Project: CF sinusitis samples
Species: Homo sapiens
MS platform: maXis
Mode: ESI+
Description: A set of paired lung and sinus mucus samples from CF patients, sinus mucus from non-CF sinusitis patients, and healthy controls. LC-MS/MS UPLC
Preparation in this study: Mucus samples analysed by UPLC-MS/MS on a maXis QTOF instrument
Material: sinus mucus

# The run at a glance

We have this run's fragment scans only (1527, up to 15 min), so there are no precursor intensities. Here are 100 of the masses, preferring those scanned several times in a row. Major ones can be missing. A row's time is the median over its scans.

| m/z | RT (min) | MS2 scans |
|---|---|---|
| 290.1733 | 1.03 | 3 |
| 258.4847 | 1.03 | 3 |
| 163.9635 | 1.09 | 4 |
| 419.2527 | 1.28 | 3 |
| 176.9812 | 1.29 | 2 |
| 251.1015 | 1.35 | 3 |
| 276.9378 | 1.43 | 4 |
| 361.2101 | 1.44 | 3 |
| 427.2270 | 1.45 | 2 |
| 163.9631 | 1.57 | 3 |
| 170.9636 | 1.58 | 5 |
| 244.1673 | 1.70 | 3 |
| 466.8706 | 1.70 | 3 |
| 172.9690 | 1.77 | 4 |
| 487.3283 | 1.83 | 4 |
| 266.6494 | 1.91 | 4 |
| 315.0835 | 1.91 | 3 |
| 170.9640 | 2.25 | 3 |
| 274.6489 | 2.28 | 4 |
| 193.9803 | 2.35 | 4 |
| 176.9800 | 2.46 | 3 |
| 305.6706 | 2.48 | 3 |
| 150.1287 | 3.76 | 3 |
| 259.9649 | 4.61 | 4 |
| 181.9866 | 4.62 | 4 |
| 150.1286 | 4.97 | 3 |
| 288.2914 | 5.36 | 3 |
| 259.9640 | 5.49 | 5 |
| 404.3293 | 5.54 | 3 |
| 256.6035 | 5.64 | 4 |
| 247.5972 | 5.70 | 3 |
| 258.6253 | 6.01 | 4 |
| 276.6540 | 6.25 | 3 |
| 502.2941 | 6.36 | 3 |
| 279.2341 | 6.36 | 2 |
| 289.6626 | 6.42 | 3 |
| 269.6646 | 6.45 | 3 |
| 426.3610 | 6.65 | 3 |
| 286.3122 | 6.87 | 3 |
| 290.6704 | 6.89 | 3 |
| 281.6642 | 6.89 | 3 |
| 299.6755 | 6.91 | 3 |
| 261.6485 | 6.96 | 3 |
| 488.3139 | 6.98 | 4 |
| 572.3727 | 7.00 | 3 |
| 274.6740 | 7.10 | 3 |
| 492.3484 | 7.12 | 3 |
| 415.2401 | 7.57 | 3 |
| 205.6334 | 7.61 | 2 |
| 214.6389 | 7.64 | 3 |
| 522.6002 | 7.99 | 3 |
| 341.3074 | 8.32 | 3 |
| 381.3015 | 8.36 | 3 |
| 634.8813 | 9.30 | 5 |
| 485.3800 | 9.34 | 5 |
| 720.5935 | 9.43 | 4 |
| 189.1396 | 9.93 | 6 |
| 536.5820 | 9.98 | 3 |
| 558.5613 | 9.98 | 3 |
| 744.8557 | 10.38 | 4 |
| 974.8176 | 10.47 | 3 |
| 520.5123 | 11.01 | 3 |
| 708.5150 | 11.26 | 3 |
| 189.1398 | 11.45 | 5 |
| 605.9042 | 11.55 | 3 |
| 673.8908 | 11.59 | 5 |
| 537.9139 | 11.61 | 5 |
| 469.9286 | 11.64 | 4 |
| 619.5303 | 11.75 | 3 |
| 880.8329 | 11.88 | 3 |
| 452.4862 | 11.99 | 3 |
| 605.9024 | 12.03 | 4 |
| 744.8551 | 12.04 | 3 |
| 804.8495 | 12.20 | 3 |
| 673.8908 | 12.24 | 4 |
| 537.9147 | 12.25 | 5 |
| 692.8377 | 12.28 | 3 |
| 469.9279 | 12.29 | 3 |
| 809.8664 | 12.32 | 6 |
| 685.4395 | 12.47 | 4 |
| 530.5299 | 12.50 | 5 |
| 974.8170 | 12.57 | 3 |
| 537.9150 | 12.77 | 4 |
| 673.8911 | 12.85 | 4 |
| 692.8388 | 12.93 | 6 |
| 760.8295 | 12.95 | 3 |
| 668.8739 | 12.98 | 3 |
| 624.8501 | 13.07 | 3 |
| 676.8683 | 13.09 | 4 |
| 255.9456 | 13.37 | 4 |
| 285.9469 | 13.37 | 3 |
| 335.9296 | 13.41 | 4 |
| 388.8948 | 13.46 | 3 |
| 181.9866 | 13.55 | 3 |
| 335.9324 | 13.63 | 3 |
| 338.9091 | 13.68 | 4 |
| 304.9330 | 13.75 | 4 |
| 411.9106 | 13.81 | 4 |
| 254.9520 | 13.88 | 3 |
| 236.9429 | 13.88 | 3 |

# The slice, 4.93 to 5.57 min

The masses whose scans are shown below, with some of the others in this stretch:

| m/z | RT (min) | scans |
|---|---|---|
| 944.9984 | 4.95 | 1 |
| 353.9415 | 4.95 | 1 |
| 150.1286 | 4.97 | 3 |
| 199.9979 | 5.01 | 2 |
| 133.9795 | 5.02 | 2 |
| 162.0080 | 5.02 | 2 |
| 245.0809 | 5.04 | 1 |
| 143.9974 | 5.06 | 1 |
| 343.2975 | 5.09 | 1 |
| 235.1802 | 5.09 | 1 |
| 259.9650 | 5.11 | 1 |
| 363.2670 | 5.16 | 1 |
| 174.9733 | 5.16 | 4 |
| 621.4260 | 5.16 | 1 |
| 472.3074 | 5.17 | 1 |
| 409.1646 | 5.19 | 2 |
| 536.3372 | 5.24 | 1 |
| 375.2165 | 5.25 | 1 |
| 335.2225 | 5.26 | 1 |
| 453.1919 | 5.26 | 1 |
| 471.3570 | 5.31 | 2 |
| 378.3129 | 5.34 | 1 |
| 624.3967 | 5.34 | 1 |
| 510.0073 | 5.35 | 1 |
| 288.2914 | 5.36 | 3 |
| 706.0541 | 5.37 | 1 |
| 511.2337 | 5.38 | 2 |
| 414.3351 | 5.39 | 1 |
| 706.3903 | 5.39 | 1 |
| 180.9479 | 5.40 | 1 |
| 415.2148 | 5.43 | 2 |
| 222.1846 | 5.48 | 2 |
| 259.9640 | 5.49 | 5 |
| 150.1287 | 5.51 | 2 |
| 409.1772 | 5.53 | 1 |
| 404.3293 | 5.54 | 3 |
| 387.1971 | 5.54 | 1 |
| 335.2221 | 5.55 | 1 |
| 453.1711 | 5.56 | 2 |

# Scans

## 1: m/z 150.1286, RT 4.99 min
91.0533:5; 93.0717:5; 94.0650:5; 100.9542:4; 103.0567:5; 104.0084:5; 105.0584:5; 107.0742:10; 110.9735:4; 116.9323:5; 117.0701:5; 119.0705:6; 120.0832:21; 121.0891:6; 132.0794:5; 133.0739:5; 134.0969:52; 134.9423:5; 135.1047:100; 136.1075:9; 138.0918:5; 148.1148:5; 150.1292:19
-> Formula candidates: C10H16N+, score 0.53. The first would be C10H15N as [M+H]+. Assuming C10H16N+: fragment formulas: 134.0969 C9H12N+, 94.0650 C6H8N+.

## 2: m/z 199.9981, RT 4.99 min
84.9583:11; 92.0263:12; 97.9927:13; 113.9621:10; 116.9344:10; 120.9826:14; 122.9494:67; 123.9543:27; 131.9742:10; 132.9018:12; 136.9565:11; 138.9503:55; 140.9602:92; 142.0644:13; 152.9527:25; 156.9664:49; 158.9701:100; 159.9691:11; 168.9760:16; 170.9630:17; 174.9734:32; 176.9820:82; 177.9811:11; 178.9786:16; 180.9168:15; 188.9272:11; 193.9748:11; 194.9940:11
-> Likely inorganic or metal-containing ion. Confidence 0.80.

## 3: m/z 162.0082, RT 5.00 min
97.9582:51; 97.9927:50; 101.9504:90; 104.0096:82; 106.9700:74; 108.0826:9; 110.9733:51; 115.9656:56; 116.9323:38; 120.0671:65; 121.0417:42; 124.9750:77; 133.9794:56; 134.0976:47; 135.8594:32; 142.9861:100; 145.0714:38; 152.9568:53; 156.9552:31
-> Likely inorganic or metal-containing ion. Confidence 0.65.

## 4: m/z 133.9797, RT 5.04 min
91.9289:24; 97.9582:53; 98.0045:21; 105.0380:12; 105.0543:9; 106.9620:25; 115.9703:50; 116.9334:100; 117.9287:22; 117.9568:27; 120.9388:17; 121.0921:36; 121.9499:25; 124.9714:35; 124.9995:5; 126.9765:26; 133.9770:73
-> Likely inorganic or metal-containing ion. Confidence 0.65.

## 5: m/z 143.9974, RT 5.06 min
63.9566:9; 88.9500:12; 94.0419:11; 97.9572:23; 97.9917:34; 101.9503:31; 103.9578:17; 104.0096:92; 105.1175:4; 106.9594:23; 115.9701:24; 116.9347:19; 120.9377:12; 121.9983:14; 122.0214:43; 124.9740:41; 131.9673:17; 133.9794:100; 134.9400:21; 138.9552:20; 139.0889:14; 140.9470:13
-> Likely inorganic or metal-containing ion. Confidence 0.65.

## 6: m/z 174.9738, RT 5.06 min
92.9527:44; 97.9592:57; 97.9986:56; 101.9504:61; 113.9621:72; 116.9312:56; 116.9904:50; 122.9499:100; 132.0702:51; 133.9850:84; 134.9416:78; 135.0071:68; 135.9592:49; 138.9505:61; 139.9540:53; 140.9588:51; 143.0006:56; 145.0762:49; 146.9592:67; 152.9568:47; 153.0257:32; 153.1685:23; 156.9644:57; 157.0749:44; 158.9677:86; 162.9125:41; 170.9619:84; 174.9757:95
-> Likely inorganic or metal-containing ion. Confidence 0.65.

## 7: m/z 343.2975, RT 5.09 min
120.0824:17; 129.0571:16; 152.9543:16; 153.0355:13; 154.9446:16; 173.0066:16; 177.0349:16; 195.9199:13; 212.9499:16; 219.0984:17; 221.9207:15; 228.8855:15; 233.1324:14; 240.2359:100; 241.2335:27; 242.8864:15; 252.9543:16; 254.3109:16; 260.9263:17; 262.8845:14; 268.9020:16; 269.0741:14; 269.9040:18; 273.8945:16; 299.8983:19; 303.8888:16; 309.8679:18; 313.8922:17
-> Ion formula probably C19H39N2O3+. Much of the strong signal is not assigned to this ion.

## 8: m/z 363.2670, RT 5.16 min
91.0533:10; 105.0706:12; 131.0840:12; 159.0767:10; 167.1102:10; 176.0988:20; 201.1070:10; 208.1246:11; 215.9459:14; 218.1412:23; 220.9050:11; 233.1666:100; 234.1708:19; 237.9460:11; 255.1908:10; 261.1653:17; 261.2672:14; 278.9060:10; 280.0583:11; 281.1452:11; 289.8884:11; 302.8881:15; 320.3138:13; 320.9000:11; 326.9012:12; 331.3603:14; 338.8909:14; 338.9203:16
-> Ion formula probably C21H35N2O3+. Much of the strong signal is not assigned to this ion.

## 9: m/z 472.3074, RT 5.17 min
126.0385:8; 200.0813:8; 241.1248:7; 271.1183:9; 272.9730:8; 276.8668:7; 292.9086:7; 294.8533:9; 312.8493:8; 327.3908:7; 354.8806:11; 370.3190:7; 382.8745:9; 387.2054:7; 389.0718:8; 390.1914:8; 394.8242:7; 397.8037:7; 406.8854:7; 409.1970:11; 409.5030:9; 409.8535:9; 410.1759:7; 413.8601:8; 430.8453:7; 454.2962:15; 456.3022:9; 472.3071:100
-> Ion formula probably C26H43NNaO5+. This ion alone may not settle the call.

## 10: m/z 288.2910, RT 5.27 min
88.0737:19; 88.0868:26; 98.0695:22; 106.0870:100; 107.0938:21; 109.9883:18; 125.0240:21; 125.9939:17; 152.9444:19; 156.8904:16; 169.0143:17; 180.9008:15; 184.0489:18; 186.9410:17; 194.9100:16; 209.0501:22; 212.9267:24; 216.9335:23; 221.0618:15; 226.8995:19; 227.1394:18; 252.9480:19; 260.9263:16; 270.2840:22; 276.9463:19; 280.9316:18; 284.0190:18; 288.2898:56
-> Ion formula probably C17H38NO2+. Much of the strong signal is not assigned to this ion.

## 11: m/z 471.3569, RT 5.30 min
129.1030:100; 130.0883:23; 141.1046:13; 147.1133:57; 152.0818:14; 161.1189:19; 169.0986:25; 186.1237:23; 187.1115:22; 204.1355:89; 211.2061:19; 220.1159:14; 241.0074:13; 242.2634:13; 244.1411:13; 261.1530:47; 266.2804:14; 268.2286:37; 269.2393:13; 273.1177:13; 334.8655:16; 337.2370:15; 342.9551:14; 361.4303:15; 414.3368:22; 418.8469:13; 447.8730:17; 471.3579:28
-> No annotation.

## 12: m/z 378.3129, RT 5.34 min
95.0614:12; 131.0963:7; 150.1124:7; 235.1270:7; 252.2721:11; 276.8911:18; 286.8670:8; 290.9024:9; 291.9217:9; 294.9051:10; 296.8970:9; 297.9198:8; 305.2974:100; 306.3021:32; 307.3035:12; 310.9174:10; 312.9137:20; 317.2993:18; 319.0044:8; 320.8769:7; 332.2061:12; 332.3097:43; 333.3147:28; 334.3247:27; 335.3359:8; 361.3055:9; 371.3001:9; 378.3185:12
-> No confident match or formula.

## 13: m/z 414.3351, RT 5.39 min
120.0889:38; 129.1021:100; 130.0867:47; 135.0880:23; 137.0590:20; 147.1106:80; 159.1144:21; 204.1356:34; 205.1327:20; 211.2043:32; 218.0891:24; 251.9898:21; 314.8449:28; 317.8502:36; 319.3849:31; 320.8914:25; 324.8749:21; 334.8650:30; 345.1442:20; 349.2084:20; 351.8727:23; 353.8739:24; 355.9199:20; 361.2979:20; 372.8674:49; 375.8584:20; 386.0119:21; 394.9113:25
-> Unknown.

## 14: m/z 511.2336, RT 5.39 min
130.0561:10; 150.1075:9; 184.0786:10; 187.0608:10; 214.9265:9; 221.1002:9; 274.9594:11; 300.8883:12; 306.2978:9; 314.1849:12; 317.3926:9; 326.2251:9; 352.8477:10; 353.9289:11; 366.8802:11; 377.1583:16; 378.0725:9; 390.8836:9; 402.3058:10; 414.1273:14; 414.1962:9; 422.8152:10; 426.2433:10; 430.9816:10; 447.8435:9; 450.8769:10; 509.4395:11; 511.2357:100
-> Ion formula probably C27H36NaO8+.

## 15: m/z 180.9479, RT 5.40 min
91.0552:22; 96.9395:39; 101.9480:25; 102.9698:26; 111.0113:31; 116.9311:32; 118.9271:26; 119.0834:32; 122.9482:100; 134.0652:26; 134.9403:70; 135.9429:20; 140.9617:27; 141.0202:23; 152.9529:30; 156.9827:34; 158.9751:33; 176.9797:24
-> Likely inorganic or metal-containing ion. Confidence 0.65.

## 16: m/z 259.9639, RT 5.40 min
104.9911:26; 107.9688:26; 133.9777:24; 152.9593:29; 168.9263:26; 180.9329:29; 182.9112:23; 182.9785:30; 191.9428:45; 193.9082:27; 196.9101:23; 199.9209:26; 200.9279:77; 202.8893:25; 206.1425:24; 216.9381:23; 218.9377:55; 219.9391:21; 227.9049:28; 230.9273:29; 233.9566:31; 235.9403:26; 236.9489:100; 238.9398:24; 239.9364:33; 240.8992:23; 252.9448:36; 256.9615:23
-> Likely inorganic or metal-containing ion. Confidence 0.65.

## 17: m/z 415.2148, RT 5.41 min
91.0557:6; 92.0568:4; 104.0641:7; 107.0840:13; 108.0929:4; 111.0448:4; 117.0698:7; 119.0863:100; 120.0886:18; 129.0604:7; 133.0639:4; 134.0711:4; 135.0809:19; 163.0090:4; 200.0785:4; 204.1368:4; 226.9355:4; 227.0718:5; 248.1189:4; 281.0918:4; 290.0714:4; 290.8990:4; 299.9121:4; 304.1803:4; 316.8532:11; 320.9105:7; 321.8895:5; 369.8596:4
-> Ion formula C24H31O6+; adduct and structure open. A better scan would help confirm this. Confidence 0.96.
Annotated peaks:
  91.0557: C7H7+
  117.0698: C9H9+
  119.0863: C9H11+
  135.0809: C9H11O+
  227.0718: C14H11O3+

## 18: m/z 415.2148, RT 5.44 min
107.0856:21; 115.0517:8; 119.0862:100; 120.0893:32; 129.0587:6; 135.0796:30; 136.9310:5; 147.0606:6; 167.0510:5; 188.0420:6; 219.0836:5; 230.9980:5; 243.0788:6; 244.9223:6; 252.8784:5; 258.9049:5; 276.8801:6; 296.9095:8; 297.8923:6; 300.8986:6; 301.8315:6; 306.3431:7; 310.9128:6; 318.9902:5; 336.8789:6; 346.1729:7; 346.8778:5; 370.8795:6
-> Ion formula C24H31O6+; adduct and structure open. Confidence 0.98.
Annotated peaks:
  107.0856: C8H11+
  119.0862: C9H11+
Ranked candidates for C24H32O7 [M+H-H2O]+:
  COCC(Cc1ccc(OC)c(OC)c1)C(COC)Cc1cc(OC)c2c(c1)OCO2: 10%
  not listed: 90%

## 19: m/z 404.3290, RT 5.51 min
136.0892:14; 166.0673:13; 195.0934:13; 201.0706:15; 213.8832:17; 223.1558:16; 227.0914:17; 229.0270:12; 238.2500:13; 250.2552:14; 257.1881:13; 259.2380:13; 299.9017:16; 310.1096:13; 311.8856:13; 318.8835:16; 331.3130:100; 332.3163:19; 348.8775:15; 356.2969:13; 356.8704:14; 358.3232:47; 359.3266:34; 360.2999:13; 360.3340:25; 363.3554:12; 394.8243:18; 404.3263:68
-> Neutral losses: CH2O2 to 358.3232.

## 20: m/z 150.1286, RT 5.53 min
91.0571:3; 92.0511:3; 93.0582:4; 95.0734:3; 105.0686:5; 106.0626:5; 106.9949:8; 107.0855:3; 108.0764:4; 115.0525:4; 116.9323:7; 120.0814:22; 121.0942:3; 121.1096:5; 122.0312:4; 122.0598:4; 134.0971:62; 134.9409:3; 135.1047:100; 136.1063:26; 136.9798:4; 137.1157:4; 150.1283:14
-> Formula candidates: C10H16N+, score 0.45.

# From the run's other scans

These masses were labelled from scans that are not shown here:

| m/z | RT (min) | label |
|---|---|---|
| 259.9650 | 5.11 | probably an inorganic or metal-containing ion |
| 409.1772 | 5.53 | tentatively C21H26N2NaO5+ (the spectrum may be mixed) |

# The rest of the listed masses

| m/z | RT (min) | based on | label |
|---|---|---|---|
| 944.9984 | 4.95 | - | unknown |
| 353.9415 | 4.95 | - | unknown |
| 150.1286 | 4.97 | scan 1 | unknown |
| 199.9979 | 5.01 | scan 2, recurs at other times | probably an inorganic or metal-containing ion (perhaps background, or a peak's tail) |
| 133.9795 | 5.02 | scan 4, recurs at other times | probably an inorganic or metal-containing ion (perhaps background, or a peak's tail) |
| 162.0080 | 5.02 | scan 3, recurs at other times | probably an inorganic or metal-containing ion (perhaps background, or a peak's tail) |
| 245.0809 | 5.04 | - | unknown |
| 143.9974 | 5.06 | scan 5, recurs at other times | probably an inorganic or metal-containing ion (perhaps background, or a peak's tail) |
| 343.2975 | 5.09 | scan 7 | tentatively C19H39N2O3+ (the spectrum may be mixed) |
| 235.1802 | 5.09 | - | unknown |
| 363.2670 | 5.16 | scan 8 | tentatively C21H35N2O3+ (the spectrum may be mixed) |
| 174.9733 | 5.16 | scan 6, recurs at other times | probably an inorganic or metal-containing ion (perhaps background, or a peak's tail) |
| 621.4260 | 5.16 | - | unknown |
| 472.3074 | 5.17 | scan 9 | tentatively C26H43NNaO5+ |
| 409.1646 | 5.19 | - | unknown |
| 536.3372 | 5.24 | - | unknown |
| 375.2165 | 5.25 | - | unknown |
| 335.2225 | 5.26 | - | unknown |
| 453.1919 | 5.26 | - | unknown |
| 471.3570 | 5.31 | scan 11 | unknown |
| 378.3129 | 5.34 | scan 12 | unknown |
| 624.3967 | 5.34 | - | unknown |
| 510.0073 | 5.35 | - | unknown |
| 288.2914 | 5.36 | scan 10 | tentatively C17H38NO2+ (the spectrum may be mixed) |
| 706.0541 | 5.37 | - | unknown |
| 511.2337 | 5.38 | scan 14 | tentatively C27H36NaO8+ |
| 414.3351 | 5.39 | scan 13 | unknown |
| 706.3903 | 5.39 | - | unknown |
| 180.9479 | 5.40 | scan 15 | probably an inorganic or metal-containing ion |
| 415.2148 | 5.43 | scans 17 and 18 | probably C24H31O6+ |
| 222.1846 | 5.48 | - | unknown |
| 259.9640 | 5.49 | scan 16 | probably an inorganic or metal-containing ion |
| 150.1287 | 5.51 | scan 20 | unknown |
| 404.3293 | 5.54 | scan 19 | unknown |
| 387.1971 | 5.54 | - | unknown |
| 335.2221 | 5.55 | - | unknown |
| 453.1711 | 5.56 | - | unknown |